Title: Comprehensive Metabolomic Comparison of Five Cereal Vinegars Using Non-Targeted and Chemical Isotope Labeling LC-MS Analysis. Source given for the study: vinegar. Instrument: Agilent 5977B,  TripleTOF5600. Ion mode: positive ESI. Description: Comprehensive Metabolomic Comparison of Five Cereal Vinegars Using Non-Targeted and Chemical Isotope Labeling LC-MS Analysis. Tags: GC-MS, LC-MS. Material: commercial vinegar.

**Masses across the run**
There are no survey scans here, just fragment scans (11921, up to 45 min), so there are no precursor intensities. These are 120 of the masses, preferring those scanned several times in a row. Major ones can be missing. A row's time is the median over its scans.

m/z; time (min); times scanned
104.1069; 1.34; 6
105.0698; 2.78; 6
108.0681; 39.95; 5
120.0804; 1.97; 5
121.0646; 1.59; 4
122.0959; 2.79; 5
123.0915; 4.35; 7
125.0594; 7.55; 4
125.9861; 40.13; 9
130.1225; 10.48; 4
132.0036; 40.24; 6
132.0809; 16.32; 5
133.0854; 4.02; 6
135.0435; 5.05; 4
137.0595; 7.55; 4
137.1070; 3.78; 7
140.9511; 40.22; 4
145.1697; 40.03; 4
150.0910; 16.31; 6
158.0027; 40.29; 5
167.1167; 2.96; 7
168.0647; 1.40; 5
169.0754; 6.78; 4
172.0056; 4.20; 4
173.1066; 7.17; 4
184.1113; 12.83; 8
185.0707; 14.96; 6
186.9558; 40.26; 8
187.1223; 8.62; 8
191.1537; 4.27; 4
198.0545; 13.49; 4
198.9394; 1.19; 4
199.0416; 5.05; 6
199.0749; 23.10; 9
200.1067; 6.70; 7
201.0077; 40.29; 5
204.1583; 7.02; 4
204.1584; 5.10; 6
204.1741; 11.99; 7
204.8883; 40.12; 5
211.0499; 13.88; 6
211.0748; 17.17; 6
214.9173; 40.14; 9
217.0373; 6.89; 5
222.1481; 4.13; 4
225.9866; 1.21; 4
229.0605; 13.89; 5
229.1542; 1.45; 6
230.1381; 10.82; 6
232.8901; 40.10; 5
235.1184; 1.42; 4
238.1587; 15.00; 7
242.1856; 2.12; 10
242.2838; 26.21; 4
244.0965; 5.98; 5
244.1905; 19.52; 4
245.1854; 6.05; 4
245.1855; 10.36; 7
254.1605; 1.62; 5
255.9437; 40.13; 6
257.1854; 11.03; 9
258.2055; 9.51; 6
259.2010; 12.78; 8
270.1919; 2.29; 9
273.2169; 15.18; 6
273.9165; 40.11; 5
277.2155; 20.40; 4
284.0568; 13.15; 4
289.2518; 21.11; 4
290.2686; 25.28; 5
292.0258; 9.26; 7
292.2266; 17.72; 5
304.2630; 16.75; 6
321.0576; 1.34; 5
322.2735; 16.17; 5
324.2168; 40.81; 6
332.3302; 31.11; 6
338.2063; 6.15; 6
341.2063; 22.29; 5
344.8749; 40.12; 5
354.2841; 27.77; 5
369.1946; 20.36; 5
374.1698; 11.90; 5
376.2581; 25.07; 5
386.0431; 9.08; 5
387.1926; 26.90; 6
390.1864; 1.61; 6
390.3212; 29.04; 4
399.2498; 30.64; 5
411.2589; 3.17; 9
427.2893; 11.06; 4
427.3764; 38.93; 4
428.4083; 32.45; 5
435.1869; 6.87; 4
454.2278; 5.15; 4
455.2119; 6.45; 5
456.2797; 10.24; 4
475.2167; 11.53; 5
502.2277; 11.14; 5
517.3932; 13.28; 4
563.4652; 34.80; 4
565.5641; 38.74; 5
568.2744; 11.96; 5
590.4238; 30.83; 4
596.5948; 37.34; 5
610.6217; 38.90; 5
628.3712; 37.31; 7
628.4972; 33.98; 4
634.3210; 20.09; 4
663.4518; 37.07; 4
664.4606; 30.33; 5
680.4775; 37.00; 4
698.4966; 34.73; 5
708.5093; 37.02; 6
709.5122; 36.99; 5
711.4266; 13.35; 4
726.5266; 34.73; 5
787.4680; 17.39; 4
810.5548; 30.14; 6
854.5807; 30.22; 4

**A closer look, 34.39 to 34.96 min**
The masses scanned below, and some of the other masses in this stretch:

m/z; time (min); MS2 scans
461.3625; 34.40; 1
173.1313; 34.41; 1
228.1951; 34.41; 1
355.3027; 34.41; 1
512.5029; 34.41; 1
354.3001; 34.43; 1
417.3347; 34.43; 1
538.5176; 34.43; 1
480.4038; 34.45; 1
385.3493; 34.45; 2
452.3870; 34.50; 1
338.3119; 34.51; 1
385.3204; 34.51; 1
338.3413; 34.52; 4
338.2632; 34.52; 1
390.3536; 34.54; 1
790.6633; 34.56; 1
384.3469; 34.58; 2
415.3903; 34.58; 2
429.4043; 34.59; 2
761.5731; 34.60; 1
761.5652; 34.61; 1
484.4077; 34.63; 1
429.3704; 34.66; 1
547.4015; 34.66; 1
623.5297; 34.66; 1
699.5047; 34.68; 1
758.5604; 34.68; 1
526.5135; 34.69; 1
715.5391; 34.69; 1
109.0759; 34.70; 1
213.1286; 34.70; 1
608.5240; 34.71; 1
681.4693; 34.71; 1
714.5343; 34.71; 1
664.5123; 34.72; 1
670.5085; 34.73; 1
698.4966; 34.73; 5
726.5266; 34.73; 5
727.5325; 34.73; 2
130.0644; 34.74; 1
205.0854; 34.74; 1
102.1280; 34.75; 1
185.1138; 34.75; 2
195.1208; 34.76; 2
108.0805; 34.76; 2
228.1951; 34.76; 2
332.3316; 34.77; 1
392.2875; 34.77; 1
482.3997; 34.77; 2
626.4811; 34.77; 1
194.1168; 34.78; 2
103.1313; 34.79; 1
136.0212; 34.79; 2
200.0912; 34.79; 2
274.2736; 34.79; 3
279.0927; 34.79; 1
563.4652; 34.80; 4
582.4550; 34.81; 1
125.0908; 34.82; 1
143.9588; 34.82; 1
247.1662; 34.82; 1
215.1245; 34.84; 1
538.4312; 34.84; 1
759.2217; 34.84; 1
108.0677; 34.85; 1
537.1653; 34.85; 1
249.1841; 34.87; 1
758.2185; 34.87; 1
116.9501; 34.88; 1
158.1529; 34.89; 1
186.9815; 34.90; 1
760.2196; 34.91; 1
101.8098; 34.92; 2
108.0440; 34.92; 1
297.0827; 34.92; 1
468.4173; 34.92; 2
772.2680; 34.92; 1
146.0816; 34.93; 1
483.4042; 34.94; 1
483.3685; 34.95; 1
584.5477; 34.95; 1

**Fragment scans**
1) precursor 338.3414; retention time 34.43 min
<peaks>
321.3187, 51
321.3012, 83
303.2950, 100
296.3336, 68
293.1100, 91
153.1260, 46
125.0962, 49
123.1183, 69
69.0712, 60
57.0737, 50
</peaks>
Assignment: Mass differences fit C2H2O to 296.3336. Formula: undetermined. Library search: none.

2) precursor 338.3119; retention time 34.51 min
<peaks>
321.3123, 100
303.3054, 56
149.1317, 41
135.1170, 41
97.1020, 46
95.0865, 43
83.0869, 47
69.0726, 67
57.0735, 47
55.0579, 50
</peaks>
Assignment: Fragments with one fitting formula: 135.1170 C10H15+, 97.1020 C7H13+, 95.0865 C7H11+. Formula: undetermined. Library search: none.

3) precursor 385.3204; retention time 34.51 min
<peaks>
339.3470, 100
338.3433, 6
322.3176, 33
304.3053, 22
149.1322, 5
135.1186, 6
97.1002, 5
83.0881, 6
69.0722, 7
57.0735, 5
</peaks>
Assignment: Fragments with one fitting formula: 149.1322 C11H17+, 97.1002 C7H13+. Formula: undetermined. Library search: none.

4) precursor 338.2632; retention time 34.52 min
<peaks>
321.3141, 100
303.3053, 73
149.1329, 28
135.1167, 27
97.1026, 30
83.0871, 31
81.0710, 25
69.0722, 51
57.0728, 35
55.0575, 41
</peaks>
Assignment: Fragments with one fitting formula: 149.1329 C11H17+, 135.1167 C10H15+, 81.0710 C6H9+. Formula: undetermined. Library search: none.

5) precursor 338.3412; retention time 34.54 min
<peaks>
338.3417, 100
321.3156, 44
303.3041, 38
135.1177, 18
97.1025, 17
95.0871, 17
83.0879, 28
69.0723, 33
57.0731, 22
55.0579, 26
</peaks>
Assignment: Composition C22H44NO+; not identified further. This scan alone may not settle the call.

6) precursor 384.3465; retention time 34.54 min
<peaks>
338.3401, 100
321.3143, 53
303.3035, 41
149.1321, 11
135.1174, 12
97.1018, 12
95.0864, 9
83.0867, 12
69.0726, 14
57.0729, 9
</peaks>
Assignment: Ion C23H46NO3+, likely [M+H]+ of C23H45NO3; structure open.
Fragment ions:
  83.0867 = C6H11+
  95.0864 = C7H11+
  97.1018 = C7H13+
  135.1174 = C10H15+
  149.1321 = C11H17+
  303.3035 = C22H39+
  321.3143 = C22H41O+ (loss of CH5NO2)
  338.3401 = C22H44NO+ (loss of CH2O2)

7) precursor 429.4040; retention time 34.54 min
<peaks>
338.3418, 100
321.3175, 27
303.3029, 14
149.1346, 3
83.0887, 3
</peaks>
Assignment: Composition C25H53N2O3+; not identified further.
Fragment ions:
  321.3175 = C22H41O+
  338.3418 = C22H44NO+ (loss of C3H9NO2)

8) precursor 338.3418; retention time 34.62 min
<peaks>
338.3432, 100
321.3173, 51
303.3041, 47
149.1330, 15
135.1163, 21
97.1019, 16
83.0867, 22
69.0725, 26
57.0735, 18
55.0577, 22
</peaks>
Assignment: Tentatively the lipid FA 22:1 amide (C22H43NO, [M+H]+).
Fragment ions:
  83.0867 = C6H11+
  97.1019 = C7H13+
  135.1163 = C10H15+
  149.1330 = C11H17+
  303.3041 = C22H39+ (loss of H2O + NH3)
  321.3173 = C22H41O+ (loss of NH3)
  338.3432 = C22H44NO+ (precursor)

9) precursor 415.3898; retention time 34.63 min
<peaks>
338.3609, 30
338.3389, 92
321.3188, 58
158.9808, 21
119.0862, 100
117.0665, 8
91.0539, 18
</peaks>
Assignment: Fragments with one fitting formula: 119.0862 C9H11+, 91.0539 C7H7+. Often a marker: 91.0539 (benzyl or tropylium); isomers are possible. Formula: undetermined. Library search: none.

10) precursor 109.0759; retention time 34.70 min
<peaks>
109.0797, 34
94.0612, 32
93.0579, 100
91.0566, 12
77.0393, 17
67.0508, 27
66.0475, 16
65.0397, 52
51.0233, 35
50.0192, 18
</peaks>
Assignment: Ion C6H9N2+, likely [M+H]+ of C6H8N2; structure open. Class: Benzene and substituted derivatives.
Structure candidates for C6H8N2 [M+H]+, most likely first:
  Phenylhydrazine, NNc1ccccc1: 0.49
  1,3-Benzenediamine, Nc1cccc(N)c1: 0.07
  p-Phenylenediamine, Nc1ccc(N)cc1: 0.05
  none of these: 0.39
Fragment ions:
  51.0233 = C4H3+ (loss of C2H6N2)
  65.0397 = C5H5+ (loss of CH4N2)
  93.0579 = C6H7N+•

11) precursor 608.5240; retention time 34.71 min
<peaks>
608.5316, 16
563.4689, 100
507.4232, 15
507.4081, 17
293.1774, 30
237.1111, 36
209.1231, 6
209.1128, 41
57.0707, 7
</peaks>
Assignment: Mass differences fit C2H7N to 563.4689. Fragments with one fitting formula: 57.0707 C4H9+. Formula: undetermined. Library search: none.

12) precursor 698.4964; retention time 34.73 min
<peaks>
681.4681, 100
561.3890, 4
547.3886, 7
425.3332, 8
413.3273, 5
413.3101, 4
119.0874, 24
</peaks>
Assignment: Ion formula probably C42H68NO7+.
Structure candidates for C42H64O7 [M+NH4]+, most likely first:
  CCCCCCCCCCCCCCCCCC(=O)OCC(O)C1OC(c2ccc(C)c(C)c2)OC2COC(c3ccc(C)c(C)c3)OC21: 0.14
  none of these: 0.86
Fragment ions:
  413.3273 = C24H45O5+
  681.4681 = C42H65O7+ (loss of NH3)

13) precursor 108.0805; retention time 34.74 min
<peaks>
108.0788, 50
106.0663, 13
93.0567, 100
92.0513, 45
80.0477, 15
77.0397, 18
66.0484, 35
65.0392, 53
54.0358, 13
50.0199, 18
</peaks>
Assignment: Mass differences fit CH5N to 77.0397. Fragments with one fitting formula: 106.0663 C7H8N+, 77.0397 C6H5+, 65.0392 C5H5+. Formula: undetermined. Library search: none.

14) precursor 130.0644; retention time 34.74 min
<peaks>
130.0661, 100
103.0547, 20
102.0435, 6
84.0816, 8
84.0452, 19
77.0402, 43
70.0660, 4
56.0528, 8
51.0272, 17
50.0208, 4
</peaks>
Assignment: Ion formula probably C9H8N+. This spectrum alone may not be enough to confirm it.

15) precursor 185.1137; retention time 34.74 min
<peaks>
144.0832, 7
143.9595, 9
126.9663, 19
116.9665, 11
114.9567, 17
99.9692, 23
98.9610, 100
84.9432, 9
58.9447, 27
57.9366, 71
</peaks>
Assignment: Reads as inorganic or metal-containing ion.

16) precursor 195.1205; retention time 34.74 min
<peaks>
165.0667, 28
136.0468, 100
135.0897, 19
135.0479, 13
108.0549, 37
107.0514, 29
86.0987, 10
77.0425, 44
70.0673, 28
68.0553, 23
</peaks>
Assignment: Composition C11H16NO2+; not identified further. What was isolated is the M+1 isotope of that ion.

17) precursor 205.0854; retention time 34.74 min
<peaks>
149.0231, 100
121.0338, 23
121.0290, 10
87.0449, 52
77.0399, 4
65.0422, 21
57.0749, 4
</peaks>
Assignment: Composition C12H13O3+; not identified further.
Fragment ions:
  87.0449 = C4H7O2+
  121.0290 = C7H5O2+ (loss of C5H8O)
  149.0231 = C8H5O3+ (loss of C4H8)

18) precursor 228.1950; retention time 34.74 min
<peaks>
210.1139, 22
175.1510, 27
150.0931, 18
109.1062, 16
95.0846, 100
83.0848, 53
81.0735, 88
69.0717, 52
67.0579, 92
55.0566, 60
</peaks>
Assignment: Composition C13H26NO2+; not identified further. Much of the strong signal is not assigned to this ion.

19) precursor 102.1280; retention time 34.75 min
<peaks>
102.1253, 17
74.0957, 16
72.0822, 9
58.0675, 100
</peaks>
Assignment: Ion formula probably C6H16N+. This scan alone may not settle the call. Much of the strong signal is not assigned to this ion.

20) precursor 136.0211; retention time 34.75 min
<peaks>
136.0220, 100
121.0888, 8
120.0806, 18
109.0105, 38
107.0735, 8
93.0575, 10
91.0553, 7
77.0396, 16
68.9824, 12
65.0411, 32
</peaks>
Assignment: Composition C7H6NS+; not identified further. This scan alone may not settle the call.

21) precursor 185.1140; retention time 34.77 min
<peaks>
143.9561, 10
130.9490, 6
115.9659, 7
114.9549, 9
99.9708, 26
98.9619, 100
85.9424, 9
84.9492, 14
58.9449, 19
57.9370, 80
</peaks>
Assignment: Reads as inorganic or metal-containing ion.

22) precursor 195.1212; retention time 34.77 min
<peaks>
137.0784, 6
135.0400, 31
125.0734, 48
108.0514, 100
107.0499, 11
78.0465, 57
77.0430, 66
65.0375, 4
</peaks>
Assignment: Ion formula probably C11H16NO2+. What was isolated is the M+1 isotope of that ion.

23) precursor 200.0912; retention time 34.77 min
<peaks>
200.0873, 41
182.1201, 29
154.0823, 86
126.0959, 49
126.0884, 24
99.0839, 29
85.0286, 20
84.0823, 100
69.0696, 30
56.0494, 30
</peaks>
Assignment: Ion C9H14NO4+, likely [M+H]+ of C9H13NO4; structure open.

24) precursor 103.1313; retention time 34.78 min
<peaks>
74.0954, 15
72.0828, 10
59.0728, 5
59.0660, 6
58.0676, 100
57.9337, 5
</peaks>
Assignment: Ion formula probably C6H16N+. What was isolated is the M+1 isotope of that ion.

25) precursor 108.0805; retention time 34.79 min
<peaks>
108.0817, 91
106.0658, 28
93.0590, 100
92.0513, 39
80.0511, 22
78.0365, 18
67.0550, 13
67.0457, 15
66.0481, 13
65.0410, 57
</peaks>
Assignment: Ion formula probably C7H10N+. Possibly formed in the source. Much of the strong signal is not assigned to this ion.

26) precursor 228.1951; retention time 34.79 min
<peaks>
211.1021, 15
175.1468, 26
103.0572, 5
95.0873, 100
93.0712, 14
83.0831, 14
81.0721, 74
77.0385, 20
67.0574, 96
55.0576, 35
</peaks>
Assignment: Composition C13H26NO2+; not identified further. This scan alone may not settle the call. Much of the strong signal is not assigned to this ion.

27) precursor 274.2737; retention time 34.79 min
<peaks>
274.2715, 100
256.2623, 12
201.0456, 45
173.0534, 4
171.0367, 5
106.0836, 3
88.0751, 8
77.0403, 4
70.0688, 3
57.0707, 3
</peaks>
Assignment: Fragments with one fitting formula: 88.0751 C4H10NO+, 57.0707 C4H9+. Formula: undetermined. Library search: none.

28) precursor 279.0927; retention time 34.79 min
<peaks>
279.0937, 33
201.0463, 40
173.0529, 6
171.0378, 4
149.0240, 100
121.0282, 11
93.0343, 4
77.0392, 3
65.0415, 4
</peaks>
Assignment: Composition C18H16OP+; not identified further. Much of the strong signal is not assigned to this ion.

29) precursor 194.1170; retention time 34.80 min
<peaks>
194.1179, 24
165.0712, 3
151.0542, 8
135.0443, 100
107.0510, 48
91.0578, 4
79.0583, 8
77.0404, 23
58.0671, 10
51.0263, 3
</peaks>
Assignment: Composition C11H16NO2+; not identified further. This scan alone may not settle the call.
Structure candidates, most likely first:
  (4-carboxyphenyl)methyl-trimethylazanium, C[N+](C)(C)Cc1ccc(C(=O)O)cc1 as [M]+: 0.13
  2-phenyl-2-(trimethylazaniumyl)acetate, C[N+](C)(C)C(C(=O)[O-])c1ccccc1 as [M+H]+: 0.03
  C[N+](C)(C)CC(=O)c1ccc(O)cc1 as [M]+ (in silico): 0.03
  none of these: 0.81
Fragment ions:
  135.0443 = C8H7O2+ (loss of C3H9N)
  194.1179 = C11H16NO2+ (precursor)

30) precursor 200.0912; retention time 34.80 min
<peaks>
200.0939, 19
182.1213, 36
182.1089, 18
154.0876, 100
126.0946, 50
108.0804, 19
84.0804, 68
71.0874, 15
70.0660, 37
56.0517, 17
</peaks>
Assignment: Composition C9H14NO4+; not identified further.

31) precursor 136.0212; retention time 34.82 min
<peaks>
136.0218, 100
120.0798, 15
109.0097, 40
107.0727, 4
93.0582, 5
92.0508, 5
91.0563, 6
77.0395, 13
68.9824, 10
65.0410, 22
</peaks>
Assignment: Composition C7H6NS+; not identified further.

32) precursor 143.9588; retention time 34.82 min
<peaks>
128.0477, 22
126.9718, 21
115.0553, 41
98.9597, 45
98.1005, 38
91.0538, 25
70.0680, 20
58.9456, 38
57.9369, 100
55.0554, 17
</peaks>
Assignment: Formula: undetermined. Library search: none.

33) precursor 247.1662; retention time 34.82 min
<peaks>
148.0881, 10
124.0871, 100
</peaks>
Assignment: Ion formula probably C12H19N6+. This scan alone may not settle the call.
Fragment ions:
  124.0871 = C6H10N3+
  148.0881 = C8H10N3+ (loss of C4H9N3)

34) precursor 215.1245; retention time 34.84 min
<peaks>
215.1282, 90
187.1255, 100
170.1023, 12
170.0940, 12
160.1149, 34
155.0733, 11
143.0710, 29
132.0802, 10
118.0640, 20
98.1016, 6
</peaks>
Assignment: Fragments with one fitting formula: 132.0802 C9H10N+. Formula: undetermined. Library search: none.

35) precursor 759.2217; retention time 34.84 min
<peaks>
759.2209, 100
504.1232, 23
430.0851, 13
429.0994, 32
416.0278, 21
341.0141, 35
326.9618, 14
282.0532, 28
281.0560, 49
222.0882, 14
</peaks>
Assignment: Reads as siloxane background ion. This scan alone may not settle the call.

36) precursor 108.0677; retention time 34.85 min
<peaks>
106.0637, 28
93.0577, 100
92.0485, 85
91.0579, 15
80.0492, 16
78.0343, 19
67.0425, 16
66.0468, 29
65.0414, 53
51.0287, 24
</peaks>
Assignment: Fragments with one fitting formula: 80.0492 C5H6N+, 78.0343 C5H4N+. Formula: undetermined. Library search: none.

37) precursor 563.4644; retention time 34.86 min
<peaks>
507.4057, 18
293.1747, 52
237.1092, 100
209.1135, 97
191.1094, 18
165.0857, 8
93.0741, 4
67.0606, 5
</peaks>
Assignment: Composition C35H63O5+; not identified further. This scan alone may not settle the call. Much of the strong signal is not assigned to this ion.

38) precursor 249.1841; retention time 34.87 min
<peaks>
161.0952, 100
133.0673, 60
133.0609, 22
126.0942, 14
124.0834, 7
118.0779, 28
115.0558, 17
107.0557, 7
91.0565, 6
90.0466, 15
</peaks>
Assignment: Ion formula probably C16H25O2+.
Structure candidates for C16H24O2 [M+H]+, most likely first:
  1-(2,2-dimethyl-3H-1-benzofuran-5-yl)-2-methylpentan-1-ol, CCCC(C)C(O)c1ccc2c(c1)CC(C)(C)O2: 0.10
  1-(2,2-dimethyl-3H-1-benzofuran-7-yl)-2-methylpentan-1-ol, CCCC(C)C(O)c1cccc2c1OC(C)(C)C2: 0.06
  CCCc1ccc2c(c1CO)OC(C(C)(C)C)C2: 0.05
  1-(2,2-dimethyl-3H-1-benzofuran-7-yl)-3-methylpentan-1-ol, CCC(C)CC(O)c1cccc2c1OC(C)(C)C2: 0.04
  none of these: 0.75
Fragment ions:
  90.0466 = C7H6+•
  118.0779 = C9H10+•
  161.0952 = C11H13O+ (loss of C5H12O)

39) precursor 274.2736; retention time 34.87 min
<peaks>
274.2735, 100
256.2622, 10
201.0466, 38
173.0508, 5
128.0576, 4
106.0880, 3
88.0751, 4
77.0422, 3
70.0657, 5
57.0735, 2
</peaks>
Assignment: Composition C16H36NO2+; not identified further.

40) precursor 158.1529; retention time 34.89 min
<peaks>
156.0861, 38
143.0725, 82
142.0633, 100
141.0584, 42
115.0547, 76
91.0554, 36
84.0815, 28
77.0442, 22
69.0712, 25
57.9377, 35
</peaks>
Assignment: Fragments with one fitting formula: 84.0815 C5H10N+. Often a marker: 84.0815 (lysine or pipecolate immonium); isomers are possible. Formula: undetermined. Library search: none.

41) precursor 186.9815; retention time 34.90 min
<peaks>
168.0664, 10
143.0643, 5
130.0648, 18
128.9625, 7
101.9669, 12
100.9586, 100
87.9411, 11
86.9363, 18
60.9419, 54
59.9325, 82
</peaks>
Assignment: Reads as inorganic or metal-containing ion.

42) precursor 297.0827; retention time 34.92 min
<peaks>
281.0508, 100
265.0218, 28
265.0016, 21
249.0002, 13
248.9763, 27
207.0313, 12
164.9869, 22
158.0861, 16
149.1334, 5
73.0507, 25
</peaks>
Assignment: Reads as siloxane background ion.

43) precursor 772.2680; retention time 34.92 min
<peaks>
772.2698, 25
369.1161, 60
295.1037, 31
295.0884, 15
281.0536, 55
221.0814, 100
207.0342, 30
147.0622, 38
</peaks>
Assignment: Reads as siloxane background ion.

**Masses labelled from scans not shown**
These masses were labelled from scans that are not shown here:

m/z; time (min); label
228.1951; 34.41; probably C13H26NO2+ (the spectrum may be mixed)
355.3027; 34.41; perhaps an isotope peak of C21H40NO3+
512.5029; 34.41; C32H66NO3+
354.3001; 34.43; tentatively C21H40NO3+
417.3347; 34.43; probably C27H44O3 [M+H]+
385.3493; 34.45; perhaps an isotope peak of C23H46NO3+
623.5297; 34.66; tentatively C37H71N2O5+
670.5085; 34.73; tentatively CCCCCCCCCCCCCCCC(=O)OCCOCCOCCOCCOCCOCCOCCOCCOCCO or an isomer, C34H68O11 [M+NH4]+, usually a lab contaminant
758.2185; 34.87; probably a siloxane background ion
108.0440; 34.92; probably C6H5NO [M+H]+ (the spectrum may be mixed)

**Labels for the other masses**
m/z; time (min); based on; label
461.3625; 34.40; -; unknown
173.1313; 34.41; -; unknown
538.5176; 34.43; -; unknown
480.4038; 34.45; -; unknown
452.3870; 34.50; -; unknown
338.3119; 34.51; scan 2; unknown
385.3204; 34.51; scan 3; unknown
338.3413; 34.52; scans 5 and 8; tentatively FA 22:1 amide, C22H43NO [M+H]+, usually a lab contaminant
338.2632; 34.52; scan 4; unknown
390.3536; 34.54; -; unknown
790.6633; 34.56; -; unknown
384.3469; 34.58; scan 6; probably C23H45NO3 [M+H]+
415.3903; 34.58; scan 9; unknown
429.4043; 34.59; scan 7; C25H53N2O3+
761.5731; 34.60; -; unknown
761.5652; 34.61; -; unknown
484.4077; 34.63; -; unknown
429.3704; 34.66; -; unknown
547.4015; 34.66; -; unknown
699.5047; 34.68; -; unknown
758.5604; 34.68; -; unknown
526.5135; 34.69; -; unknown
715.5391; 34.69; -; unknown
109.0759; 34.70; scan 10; probably C6H8N2 [M+H]+
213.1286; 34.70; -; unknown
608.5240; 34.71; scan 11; unknown
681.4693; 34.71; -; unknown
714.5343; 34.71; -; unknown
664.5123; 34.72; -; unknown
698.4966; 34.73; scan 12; tentatively C42H68NO7+
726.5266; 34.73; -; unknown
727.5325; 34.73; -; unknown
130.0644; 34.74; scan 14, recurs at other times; tentatively C9H8N+ (perhaps background, or a peak's tail)
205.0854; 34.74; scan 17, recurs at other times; C12H13O3+ (perhaps background, or a peak's tail)
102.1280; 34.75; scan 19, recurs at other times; tentatively C6H16N+ (the spectrum may be mixed) (perhaps background, or a peak's tail)
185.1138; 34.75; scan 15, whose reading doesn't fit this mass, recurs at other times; unknown (perhaps background, or a peak's tail)
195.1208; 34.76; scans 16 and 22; perhaps an isotope peak of C11H16NO2+
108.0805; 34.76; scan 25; tentatively C7H10N+ (the spectrum may be mixed)
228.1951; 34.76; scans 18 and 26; probably C13H26NO2+ (the spectrum may be mixed)
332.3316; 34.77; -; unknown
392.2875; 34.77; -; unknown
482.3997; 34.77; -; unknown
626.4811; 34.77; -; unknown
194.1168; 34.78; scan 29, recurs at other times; probably C11H16NO2+ (perhaps background, or a peak's tail)
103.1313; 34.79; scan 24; perhaps an isotope peak of C6H16N+
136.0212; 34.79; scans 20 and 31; probably C7H6NS+
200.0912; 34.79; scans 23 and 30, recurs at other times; probably C9H13NO4 [M+H]+ (perhaps background, or a peak's tail)
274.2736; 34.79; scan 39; probably C16H36NO2+
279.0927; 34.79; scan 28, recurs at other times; probably C18H16OP+ (the spectrum may be mixed) (perhaps background, or a peak's tail)
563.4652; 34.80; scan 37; probably C35H63O5+ (the spectrum may be mixed)
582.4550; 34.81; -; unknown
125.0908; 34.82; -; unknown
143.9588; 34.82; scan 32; unknown
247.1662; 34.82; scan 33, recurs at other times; tentatively C12H19N6+ (perhaps background, or a peak's tail)
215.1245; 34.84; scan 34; unknown
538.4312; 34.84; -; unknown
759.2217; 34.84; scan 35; probably a siloxane background ion
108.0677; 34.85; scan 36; unknown
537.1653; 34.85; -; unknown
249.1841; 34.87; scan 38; tentatively C16H25O2+
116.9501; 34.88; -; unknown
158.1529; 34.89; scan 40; unknown
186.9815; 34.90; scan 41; probably an inorganic or metal-containing ion
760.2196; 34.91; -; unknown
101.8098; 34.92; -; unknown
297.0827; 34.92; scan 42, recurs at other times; probably a siloxane background ion (perhaps background, or a peak's tail)
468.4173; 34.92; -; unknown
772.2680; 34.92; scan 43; probably a siloxane background ion
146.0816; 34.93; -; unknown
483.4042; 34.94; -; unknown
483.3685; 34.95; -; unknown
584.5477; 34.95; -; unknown